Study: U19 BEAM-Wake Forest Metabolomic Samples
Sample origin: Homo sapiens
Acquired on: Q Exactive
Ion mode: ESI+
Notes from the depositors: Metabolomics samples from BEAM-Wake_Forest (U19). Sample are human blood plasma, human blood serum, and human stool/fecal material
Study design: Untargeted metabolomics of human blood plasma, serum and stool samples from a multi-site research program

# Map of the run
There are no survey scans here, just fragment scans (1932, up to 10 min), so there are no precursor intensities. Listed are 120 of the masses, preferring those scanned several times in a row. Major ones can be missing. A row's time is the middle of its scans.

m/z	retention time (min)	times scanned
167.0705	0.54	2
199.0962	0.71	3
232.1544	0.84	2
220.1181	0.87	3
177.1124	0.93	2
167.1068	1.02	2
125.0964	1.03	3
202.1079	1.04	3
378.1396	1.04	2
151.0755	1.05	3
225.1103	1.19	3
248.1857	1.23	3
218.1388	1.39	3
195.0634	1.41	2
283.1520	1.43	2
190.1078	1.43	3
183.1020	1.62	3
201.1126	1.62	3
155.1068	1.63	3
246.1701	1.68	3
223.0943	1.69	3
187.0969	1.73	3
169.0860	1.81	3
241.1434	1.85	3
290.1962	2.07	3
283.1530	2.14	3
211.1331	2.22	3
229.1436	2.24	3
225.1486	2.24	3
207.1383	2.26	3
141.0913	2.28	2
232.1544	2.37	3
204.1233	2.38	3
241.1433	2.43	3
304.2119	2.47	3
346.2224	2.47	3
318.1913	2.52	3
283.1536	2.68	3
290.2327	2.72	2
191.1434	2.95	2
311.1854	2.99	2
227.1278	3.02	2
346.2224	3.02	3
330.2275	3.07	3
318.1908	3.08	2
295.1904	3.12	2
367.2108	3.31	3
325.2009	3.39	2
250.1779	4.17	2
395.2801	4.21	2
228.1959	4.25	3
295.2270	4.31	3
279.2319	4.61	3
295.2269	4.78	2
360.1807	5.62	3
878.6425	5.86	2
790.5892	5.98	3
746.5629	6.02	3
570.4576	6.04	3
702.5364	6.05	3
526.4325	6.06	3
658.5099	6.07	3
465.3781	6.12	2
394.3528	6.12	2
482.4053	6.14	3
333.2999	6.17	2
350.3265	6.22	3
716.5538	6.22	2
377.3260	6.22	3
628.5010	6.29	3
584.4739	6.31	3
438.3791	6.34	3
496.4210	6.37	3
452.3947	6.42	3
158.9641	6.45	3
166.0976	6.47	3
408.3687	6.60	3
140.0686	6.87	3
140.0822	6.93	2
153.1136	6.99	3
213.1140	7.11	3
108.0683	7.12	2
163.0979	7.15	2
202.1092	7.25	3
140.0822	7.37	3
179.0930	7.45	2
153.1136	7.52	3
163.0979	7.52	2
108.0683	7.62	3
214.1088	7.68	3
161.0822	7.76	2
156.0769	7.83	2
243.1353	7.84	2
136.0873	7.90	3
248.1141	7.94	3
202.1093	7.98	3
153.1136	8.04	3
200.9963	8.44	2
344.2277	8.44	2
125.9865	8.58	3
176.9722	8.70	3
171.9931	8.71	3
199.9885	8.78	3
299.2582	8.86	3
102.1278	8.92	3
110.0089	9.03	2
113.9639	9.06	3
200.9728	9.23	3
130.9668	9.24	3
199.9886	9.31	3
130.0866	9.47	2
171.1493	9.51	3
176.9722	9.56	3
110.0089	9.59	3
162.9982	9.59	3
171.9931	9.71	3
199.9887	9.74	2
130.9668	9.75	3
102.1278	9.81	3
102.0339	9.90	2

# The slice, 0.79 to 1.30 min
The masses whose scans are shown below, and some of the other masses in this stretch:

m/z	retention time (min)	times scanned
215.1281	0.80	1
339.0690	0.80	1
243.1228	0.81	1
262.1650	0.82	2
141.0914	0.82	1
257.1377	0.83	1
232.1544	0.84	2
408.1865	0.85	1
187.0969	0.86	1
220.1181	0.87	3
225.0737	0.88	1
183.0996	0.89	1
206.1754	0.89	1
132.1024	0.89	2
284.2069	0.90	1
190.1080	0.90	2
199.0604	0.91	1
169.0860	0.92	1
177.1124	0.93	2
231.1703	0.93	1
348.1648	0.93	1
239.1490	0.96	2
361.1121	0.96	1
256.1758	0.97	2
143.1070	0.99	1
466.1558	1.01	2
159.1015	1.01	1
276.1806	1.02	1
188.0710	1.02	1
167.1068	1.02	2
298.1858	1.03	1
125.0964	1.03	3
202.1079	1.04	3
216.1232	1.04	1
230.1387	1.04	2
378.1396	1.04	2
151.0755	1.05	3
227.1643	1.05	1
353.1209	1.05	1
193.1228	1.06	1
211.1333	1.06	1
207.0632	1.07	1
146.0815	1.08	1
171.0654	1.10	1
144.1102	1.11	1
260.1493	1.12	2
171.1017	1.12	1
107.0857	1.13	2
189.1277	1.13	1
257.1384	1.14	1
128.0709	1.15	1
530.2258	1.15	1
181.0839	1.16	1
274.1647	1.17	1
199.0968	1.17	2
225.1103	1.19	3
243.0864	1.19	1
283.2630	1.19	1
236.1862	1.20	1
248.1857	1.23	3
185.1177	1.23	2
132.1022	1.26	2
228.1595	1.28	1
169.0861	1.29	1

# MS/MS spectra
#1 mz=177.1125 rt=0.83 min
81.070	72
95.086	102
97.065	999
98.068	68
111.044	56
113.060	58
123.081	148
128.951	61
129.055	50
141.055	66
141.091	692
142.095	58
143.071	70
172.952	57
Likely formula C8H16O4 ([M+H]+, ion C8H17O4+). Confidence 0.94.
Annotated peaks: 143.071 = C7H11O3+ | 141.091 = C8H13O2+ loss of 2 H2O | 129.055 = C6H9O3+ | 113.060 = C6H9O2+ | 111.044 = C6H7O2+ | 97.065 = C6H9O+ | 95.086 = C7H11+ | 81.070 = C6H9+
Structure candidates for C8H16O4 [M+H]+, most likely first: 18% CC(O)C1(O)CCC(O)OC1C (in silico) | 4% 2,3-Dihydropyrenophorolic acid, CC(O)CCC(O)CCC(=O)O | 78% something else

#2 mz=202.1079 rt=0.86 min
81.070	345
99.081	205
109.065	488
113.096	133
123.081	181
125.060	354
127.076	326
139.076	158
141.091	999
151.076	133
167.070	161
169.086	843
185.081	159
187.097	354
Composition C9H16NO4+; not identified further. Confidence 0.98.
Annotated peaks: 185.081 = C9H13O4+ loss of NH3 | 167.070 = C9H11O3+ loss of H2O + NH3 | 141.091 = C8H13O2+ loss of CH3NO2 | 139.076 = C8H11O2+ loss of CH5NO2 | 127.076 = C7H11O2+ loss of C2H5NO2 | 125.060 = C7H9O2+ loss of C2H7NO2 | 113.096 = C7H13O+ loss of C2H3NO3 | 109.065 = C7H9O+ loss of C2H7NO3 | 99.081 = C6H11O+ | 81.070 = C6H9+

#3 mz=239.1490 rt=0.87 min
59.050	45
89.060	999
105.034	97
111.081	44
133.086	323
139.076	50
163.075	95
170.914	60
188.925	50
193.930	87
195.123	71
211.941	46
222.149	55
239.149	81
Composition C10H23O6+; not identified further. Confidence 1.00. Class: Organooxygen compounds. Possibly formed in the source.
Annotated peaks: 239.149 = precursor | 195.123 = C8H19O5+ loss of C2H4O | 139.076 = C8H11O2+ | 133.086 = C6H13O3+ | 111.081 = C7H11O+ | 105.034 = C7H5O+ | 89.060 = C4H9O2+ | 59.050 = C3H7O+

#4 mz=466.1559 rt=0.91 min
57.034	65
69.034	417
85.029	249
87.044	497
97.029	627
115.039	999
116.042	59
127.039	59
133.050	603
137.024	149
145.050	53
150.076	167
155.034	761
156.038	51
Composition C18H28NO13+; not identified further. Confidence 1.00.
Annotated peaks: 155.034 = C7H7O4+ | 150.076 = C5H12NO4+ | 145.050 = C6H9O4+ | 137.024 = C7H5O3+ | 133.050 = C5H9O4+ | 127.039 = C6H7O3+ | 115.039 = C5H7O3+ | 97.029 = C5H5O2+ | 87.044 = C4H7O2+ | 85.029 = C4H5O2+ | 69.034 = C4H5O+ | 57.034 = C3H5O+

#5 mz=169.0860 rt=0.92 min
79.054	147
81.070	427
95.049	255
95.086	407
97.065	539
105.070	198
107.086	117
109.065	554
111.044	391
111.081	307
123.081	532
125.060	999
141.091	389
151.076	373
Composition C9H13O3+; not identified further. Confidence 0.99.
Annotated peaks: 151.076 = C9H11O2+ loss of H2O | 141.091 = C8H13O2+ loss of CO | 125.060 = C7H9O2+ loss of C2H4O | 111.081 = C7H11O+ loss of C2H2O2 | 111.044 = C6H7O2+ loss of C3H6O | 109.065 = C7H9O+ loss of C2H4O2 | 107.086 = C8H11+ loss of CH2O3 | 105.070 = C8H9+ loss of CH2O2 + H2O | 97.065 = C6H9O+ loss of C3H4O2 | 95.086 = C7H11+ loss of C2H2O3 | 95.049 = C6H7O+ loss of C3H6O2 | 81.070 = C6H9+ loss of C3H4O3 | 79.054 = C6H7+ loss of C3H6O3

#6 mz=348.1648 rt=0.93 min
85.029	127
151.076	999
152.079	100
C15H22O8, [M+NH4]+: Homovanillyl alcohol 4-O-glucoside or an isomer (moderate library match). COc1cc(CCO)ccc1OC1OC(CO)C(O)C(O)C1O.
Annotated peaks: 151.076 = C9H11O2+ | 85.029 = C4H5O2+

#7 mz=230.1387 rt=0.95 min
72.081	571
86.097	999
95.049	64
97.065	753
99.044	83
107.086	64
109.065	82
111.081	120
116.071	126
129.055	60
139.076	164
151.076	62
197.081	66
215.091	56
Composition C11H20NO4+; not identified further. Confidence 1.00.
Annotated peaks: 151.076 = C9H11O2+ | 139.076 = C8H11O2+ loss of C3H9NO2 | 129.055 = C6H9O3+ | 111.081 = C7H11O+ | 109.065 = C7H9O+ | 107.086 = C8H11+ | 99.044 = C5H7O2+ | 97.065 = C6H9O+ | 95.049 = C6H7O+

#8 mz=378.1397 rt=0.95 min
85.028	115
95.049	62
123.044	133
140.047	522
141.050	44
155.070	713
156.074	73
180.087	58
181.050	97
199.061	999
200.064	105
Glucosyringic acid, COc1cc(C(=O)O)cc(OC)c1OC1OC(CO)C(O)C(O)C1O or a close isomer (C15H20O10, [M+NH4]+). Confidence 0.94. Class: Tannins.
Annotated peaks: 199.061 = C9H11O5+ | 181.050 = C9H9O4+ | 180.087 = C6H14NO5+ | 155.070 = C8H11O3+ | 140.047 = C7H8O3+• | 123.044 = C7H7O2+ | 95.049 = C6H7O+ | 85.028 = C4H5O2+
Structure candidates for C15H20O10 [M+NH4]+, most likely first: 40% Glucosyringic acid, COc1cc(C(=O)O)cc(OC)c1OC1OC(CO)C(O)C(O)C1O | 12% Benzoic acid + 1O, 2MeO, O-Hex, COc1cc(C(=O)OC2OC(CO)C(O)C(O)C2O)cc(OC)c1O | 48% something else

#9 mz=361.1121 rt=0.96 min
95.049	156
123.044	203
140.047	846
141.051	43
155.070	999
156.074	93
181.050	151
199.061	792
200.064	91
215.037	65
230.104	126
Likely formula C15H20O10 ([M+H]+, ion C15H21O10+). Confidence 0.98. Class: Tannins.
Annotated peaks: 199.061 = C9H11O5+ | 181.050 = C9H9O4+ | 155.070 = C8H11O3+ | 140.047 = C7H8O3+• | 123.044 = C7H7O2+ | 95.049 = C6H7O+
Structure candidates for C15H20O10 [M+H]+, most likely first: 29% Benzoic acid + 1O, 2MeO, O-Hex, COc1cc(C(=O)OC2OC(CO)C(O)C(O)C2O)cc(OC)c1O | 13% Glucosyringic acid, COc1cc(C(=O)O)cc(OC)c1OC1OC(CO)C(O)C(O)C1O | 58% something else

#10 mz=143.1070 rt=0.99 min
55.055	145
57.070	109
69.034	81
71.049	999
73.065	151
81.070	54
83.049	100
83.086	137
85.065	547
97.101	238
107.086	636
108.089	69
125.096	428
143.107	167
Composition C8H15O2+; not identified further. Confidence 1.00.
Annotated peaks: 143.107 = precursor | 125.096 = C8H13O+ loss of H2O | 107.086 = C8H11+ loss of 2 H2O | 97.101 = C7H13+ loss of CH2O2 | 85.065 = C5H9O+ loss of C3H6O | 83.086 = C6H11+ loss of C2H4O2 | 83.049 = C5H7O+ loss of C3H8O | 81.070 = C6H9+ loss of C2H6O2 | 73.065 = C4H9O+ loss of C4H6O | 71.049 = C4H7O+ loss of C4H8O | 69.034 = C4H5O+ loss of C4H10O | 57.070 = C4H9+ loss of C4H6O2 | 55.055 = C4H7+ loss of C4H8O2

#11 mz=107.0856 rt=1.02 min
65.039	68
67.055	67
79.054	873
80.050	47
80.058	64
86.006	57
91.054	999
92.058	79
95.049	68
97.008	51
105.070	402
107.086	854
Composition C8H11+; not identified further. Confidence 1.00.
Annotated peaks: 107.086 = precursor | 91.054 = C7H7+ loss of CH4 | 79.054 = C6H7+ loss of C2H4 | 67.055 = C5H7+ loss of C3H4 | 65.039 = C5H5+ loss of C3H6
Structure candidates for C8H12O [M+H-H2O]+, most likely first: 7% 2,5-dimethylcyclohexa-2,4-dien-1-ol, CC1=CC=C(C)C(O)C1 | 6% 1,5-dimethylcyclohexa-2,4-dien-1-ol, CC1=CC=CC(C)(O)C1 | 5% 1,4-dimethylcyclohexa-2,4-dien-1-ol, CC1=CCC(C)(O)C=C1 | 82% something else

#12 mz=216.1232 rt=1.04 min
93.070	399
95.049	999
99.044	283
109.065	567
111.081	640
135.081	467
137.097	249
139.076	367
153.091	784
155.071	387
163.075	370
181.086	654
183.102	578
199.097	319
Composition C10H18NO4+; not identified further. Confidence 1.00.
Annotated peaks: 199.097 = C10H15O4+ loss of NH3 | 181.086 = C10H13O3+ loss of H2O + NH3 | 163.075 = C10H11O2+ loss of 2 H2O + NH3 | 155.071 = C8H11O3+ loss of C2H7NO | 153.091 = C9H13O2+ loss of CH5NO2 | 139.076 = C8H11O2+ loss of C2H7NO2 | 137.097 = C9H13O+ loss of CH5NO3 | 135.081 = C9H11O+ | 111.081 = C7H11O+ | 109.065 = C7H9O+ | 99.044 = C5H7O2+ | 95.049 = C6H7O+ | 93.070 = C7H9+

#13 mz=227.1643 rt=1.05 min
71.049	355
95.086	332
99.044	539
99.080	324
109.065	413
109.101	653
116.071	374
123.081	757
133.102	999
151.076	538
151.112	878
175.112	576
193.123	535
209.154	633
Precursor loses H2O to 209.154. Small ions: 151.112 C10H15O+, 109.101 C8H13+, 109.065 C7H9O+, 99.080 C6H11O+, 99.044 C5H7O2+, 95.086 C7H11+, 71.049 C4H7O+.

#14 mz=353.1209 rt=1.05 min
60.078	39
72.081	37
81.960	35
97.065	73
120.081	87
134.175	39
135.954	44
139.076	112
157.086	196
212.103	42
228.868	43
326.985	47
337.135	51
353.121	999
Precursor loses C2H8NO4P to 212.103. Small ions: 157.086 C8H13O3+, 139.076 C8H11O2+, 120.081 C8H10N+, 97.065 C6H9O+, 72.081 C4H10N+. Often a marker: 120.081 (phenylalanine immonium); isomers are possible.

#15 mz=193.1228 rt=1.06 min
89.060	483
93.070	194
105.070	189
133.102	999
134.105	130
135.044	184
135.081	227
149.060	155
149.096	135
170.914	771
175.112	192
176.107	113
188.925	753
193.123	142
Likely formula C12H16O2 ([M+H]+, ion C12H17O2+). Confidence 0.91.
Annotated peaks: 193.123 = precursor | 175.112 = C12H15O+ loss of H2O | 149.096 = C10H13O+ loss of C2H4O | 149.060 = C9H9O2+ loss of C3H8 | 135.081 = C9H11O+ loss of C3H6O | 135.044 = C8H7O2+ loss of C4H10 | 133.102 = C10H13+ loss of C2H4O2 | 105.070 = C8H9+ loss of C4H8O2 | 93.070 = C7H9+

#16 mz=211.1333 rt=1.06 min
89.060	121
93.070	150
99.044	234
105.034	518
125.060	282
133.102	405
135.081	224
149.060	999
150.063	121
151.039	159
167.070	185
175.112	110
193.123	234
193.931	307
Likely formula C12H18O3 ([M+H]+, ion C12H19O3+). Confidence 1.00.
Annotated peaks: 193.123 = C12H17O2+ loss of H2O | 175.112 = C12H15O+ loss of 2 H2O | 167.070 = C9H11O3+ loss of C3H8 | 149.060 = C9H9O2+ | 135.081 = C9H11O+ loss of C3H8O2 | 133.102 = C10H13+ loss of C2H6O3 | 125.060 = C7H9O2+ loss of C5H10O | 105.034 = C7H5O+ | 99.044 = C5H7O2+ | 93.070 = C7H9+
Structure candidates for C12H18O3 [M+H]+, most likely first: 16% Jasmonic acid, CCC=CCC1C(=O)CCC1CC(=O)O | 84% something else

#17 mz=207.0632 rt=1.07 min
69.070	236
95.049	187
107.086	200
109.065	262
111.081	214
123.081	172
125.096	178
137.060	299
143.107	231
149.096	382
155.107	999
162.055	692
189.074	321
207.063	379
Composition C9H12NaO4+; not identified further. This ion alone may not settle the call. Some main peaks are unassigned, so the spectrum may be mixed.

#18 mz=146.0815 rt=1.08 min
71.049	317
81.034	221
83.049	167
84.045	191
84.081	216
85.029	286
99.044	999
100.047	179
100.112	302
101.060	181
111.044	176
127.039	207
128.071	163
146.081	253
Likely formula C6H11NO3 ([M+H]+, ion C6H12NO3+). Confidence 0.76.
Annotated peaks: 146.081 = precursor | 128.071 = C6H10NO2+ loss of H2O | 111.044 = C6H7O2+ loss of H2O + NH3 | 101.060 = C5H9O2+ loss of CH3NO | 99.044 = C5H7O2+ loss of CH5NO | 85.029 = C4H5O2+ loss of C2H7NO | 84.081 = C5H10N+ loss of CH2O3 | 84.045 = C4H6NO+ loss of C2H6O2 | 83.049 = C5H7O+ loss of CH5NO2 | 81.034 = C5H5O+ | 71.049 = C4H7O+ loss of C2H5NO2

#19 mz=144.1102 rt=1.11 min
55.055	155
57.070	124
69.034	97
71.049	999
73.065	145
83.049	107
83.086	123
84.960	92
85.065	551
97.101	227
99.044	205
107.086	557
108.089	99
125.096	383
Likely formula C8H14O2 ([M+H]+, ion C8H15O2+). The selected precursor is its M+1 isotope peak. Confidence 0.81.

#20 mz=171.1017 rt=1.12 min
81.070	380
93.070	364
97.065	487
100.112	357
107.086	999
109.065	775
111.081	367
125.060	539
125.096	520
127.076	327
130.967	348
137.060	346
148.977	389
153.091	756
Likely formula C9H14O3 ([M+H]+, ion C9H15O3+). Confidence 0.95.
Annotated peaks: 153.091 = C9H13O2+ loss of H2O | 137.060 = C8H9O2+ | 127.076 = C7H11O2+ loss of C2H4O | 125.096 = C8H13O+ loss of CH2O2 | 125.060 = C7H9O2+ loss of C2H6O | 111.081 = C7H11O+ loss of C2H4O2 | 109.065 = C7H9O+ loss of C2H6O2 | 107.086 = C8H11+ loss of CH2O2 + H2O | 97.065 = C6H9O+ loss of C3H6O2 | 93.070 = C7H9+ loss of C2H6O3 | 81.070 = C6H9+ loss of C3H6O3

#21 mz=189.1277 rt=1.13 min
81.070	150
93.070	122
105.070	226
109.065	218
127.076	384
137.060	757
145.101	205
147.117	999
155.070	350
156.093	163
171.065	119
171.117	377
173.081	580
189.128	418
Best ion formula, uncertain: C13H17O+. Confidence 0.78.
Annotated peaks: 189.128 = precursor | 171.117 = C13H15+ loss of H2O | 156.093 = C12H12+• | 147.117 = C11H15+ loss of C2H2O | 145.101 = C11H13+ loss of C2H4O | 109.065 = C7H9O+ loss of C6H8 | 105.070 = C8H9+ loss of C5H8O | 93.070 = C7H9+ loss of C6H8O | 81.070 = C6H9+

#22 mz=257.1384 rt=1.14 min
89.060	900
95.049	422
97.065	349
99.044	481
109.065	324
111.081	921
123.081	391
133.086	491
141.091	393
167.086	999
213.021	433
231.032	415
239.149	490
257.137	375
Likely formula C13H20O5 ([M+H]+, ion C13H21O5+). Confidence 0.92.
Annotated peaks: 257.137 = precursor | 167.086 = C13H11+ | 141.091 = C8H13O2+ | 133.086 = C6H13O3+ | 111.081 = C7H11O+ | 109.065 = C7H9O+ | 99.044 = C5H7O2+ | 97.065 = C6H9O+ | 95.049 = C6H7O+ | 89.060 = C4H9O2+

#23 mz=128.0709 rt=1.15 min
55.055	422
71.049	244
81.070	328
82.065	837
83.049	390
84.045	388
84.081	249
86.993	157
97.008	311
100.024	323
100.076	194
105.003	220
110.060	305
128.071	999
Appears at about the same time as scan 18, and together they fit one molecule, C6H11NO3, as [M+H]+ there and [M+H-H2O]+ here. The ion is then C6H10NO2+.
Annotated peaks: 128.071 = precursor | 110.060 = C6H8NO+ loss of H2O | 100.076 = C5H10NO+ loss of CO | 84.081 = C5H10N+ loss of CO2 | 84.045 = C4H6NO+ loss of C2H4O | 83.049 = C5H7O+ loss of CH3NO | 82.065 = C5H8N+ loss of CH2O2 | 71.049 = C4H7O+ loss of C2H3NO | 55.055 = C4H7+ loss of C2H3NO2

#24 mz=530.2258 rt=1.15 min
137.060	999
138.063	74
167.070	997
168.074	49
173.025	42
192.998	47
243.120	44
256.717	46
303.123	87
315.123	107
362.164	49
Likely formula C24H32O12 ([M+NH4]+, ion C24H36NO12+). Confidence 0.99.
Annotated peaks: 303.123 = C17H19O5+ | 192.998 = C5H5O8+ | 167.070 = C9H11O3+ | 137.060 = C8H9O2+

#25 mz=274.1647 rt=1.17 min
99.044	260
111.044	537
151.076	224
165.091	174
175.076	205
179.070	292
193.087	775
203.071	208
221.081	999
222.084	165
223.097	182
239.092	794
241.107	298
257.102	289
Best ion formula, uncertain: C13H24NO5+. This ion alone may not settle the call. Confidence 0.76.
Annotated peaks: 193.087 = C11H13O3+ | 179.070 = C10H11O3+ | 175.076 = C11H11O2+ | 165.091 = C10H13O2+ | 111.044 = C6H7O2+ | 99.044 = C5H7O2+

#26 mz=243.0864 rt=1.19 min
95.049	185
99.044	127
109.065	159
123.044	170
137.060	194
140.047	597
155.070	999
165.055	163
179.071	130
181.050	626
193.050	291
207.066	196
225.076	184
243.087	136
Likely formula C11H14O6 ([M+H]+, ion C11H15O6+). Confidence 0.94. Class: Organooxygen compounds.
Annotated peaks: 243.087 = precursor | 225.076 = C11H13O5+ loss of H2O | 207.066 = C11H11O4+ loss of 2 H2O | 193.050 = C10H9O4+ | 181.050 = C9H9O4+ loss of C2H6O2 | 179.071 = C10H11O3+ loss of CH2O2 + H2O | 165.055 = C9H9O3+ loss of C2H6O3 | 155.070 = C8H11O3+ loss of C3H4O3 | 140.047 = C7H8O3+• | 137.060 = C8H9O2+ | 123.044 = C7H7O2+ | 109.065 = C7H9O+ | 99.044 = C5H7O2+ | 95.049 = C6H7O+
Structure candidates for C11H14O6 [M+H]+, most likely first: 48% 2,3-dihydroxy-1-(4-hydroxy-3,5-dimethoxyphenyl)propan-1-one, COc1cc(C(=O)C(O)CO)cc(OC)c1O | 4% methyl 2-hydroxy-2-(4-hydroxy-3,5-dimethoxyphenyl)acetate, COC(=O)C(O)c1cc(OC)c(O)c(OC)c1 | 48% something else

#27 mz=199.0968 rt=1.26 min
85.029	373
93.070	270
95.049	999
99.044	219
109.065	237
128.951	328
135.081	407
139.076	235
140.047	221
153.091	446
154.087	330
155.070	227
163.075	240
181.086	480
Composition C10H15O4+; not identified further. Confidence 1.00.
Annotated peaks: 181.086 = C10H13O3+ loss of H2O | 163.075 = C10H11O2+ loss of 2 H2O | 155.070 = C8H11O3+ loss of C2H4O | 153.091 = C9H13O2+ loss of CH2O2 | 140.047 = C7H8O3+• | 139.076 = C8H11O2+ loss of C2H4O2 | 135.081 = C9H11O+ loss of CH2O2 + H2O | 109.065 = C7H9O+ loss of C3H6O3 | 99.044 = C5H7O2+ | 95.049 = C6H7O+ | 93.070 = C7H9+ | 85.029 = C4H5O2+

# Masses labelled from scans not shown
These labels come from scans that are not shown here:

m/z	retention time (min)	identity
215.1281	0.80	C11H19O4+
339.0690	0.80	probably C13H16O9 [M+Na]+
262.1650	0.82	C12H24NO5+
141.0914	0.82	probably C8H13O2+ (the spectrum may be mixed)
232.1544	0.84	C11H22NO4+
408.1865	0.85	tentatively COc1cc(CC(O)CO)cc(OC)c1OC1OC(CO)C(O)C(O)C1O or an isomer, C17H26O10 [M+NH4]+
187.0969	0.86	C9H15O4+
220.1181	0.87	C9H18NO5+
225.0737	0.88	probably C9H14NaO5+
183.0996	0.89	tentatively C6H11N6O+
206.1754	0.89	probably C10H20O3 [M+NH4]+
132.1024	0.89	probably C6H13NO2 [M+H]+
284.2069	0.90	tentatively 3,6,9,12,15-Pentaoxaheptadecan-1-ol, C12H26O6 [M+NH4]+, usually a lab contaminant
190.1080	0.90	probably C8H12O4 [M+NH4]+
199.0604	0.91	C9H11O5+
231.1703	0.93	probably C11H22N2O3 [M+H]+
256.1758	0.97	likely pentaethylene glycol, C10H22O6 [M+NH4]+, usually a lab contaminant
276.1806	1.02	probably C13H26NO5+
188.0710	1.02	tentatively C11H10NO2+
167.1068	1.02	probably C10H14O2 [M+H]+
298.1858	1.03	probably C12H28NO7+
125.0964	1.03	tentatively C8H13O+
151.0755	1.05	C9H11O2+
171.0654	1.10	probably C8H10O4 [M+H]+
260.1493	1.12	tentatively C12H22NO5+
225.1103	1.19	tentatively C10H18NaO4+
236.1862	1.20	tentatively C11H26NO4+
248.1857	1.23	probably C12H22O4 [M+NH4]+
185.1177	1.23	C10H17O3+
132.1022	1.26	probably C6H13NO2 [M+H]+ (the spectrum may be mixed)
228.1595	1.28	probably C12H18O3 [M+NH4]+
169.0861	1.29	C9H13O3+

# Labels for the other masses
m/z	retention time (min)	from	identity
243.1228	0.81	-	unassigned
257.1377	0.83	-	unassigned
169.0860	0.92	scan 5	C9H13O3+
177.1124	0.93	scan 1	probably C8H16O4 [M+H]+
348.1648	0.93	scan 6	tentatively Homovanillyl alcohol 4-O-glucoside or an isomer, C15H22O8 [M+NH4]+
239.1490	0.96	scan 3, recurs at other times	C10H23O6+ (perhaps background, or a peak's tail)
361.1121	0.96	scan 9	probably C15H20O10 [M+H]+
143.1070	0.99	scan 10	C8H15O2+
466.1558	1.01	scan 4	C18H28NO13+
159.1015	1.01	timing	probably [M+H-H2O]+ of the molecule that gives 177.1124 (C8H16O4)
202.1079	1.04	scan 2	C9H16NO4+
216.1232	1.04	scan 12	C10H18NO4+
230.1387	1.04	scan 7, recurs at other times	C11H20NO4+ (perhaps background, or a peak's tail)
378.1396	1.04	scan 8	Glucosyringic acid or an isomer, C15H20O10 [M+NH4]+
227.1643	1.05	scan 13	unassigned
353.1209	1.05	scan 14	unassigned
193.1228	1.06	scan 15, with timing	probably [M+H-H2O]+ of the molecule that gives 211.1333 (C12H18O3)
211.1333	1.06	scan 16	probably C12H18O3 [M+H]+
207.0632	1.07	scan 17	probably C9H12NaO4+ (the spectrum may be mixed)
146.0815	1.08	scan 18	probably C6H11NO3 [M+H]+
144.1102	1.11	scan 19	perhaps an isotope peak of C8H15O2+
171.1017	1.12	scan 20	probably C9H14O3 [M+H]+
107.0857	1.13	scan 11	C8H11+
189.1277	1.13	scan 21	tentatively C13H17O+
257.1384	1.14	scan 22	probably C13H20O5 [M+H]+
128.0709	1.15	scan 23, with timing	probably [M+H-H2O]+ of the molecule that gives 146.0815 (C6H11NO3)
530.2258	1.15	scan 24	probably C24H32O12 [M+NH4]+
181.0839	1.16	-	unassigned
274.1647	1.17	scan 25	tentatively C13H24NO5+
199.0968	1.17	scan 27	C10H15O4+
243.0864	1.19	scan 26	probably C11H14O6 [M+H]+
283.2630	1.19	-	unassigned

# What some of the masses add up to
- At 0.93 min, 2 masses probably come from one molecule, C8H16O4: 177.1124 [M+H]+ and 159.1015 [M+H-H2O]+.
- At 1.06 min, 2 masses probably come from one molecule, C12H18O3: 211.1333 [M+H]+ and 193.1228 [M+H-H2O]+.
- At 1.08 min, 2 masses probably come from one molecule, C6H11NO3: 146.0815 [M+H]+ and 128.0709 [M+H-H2O]+.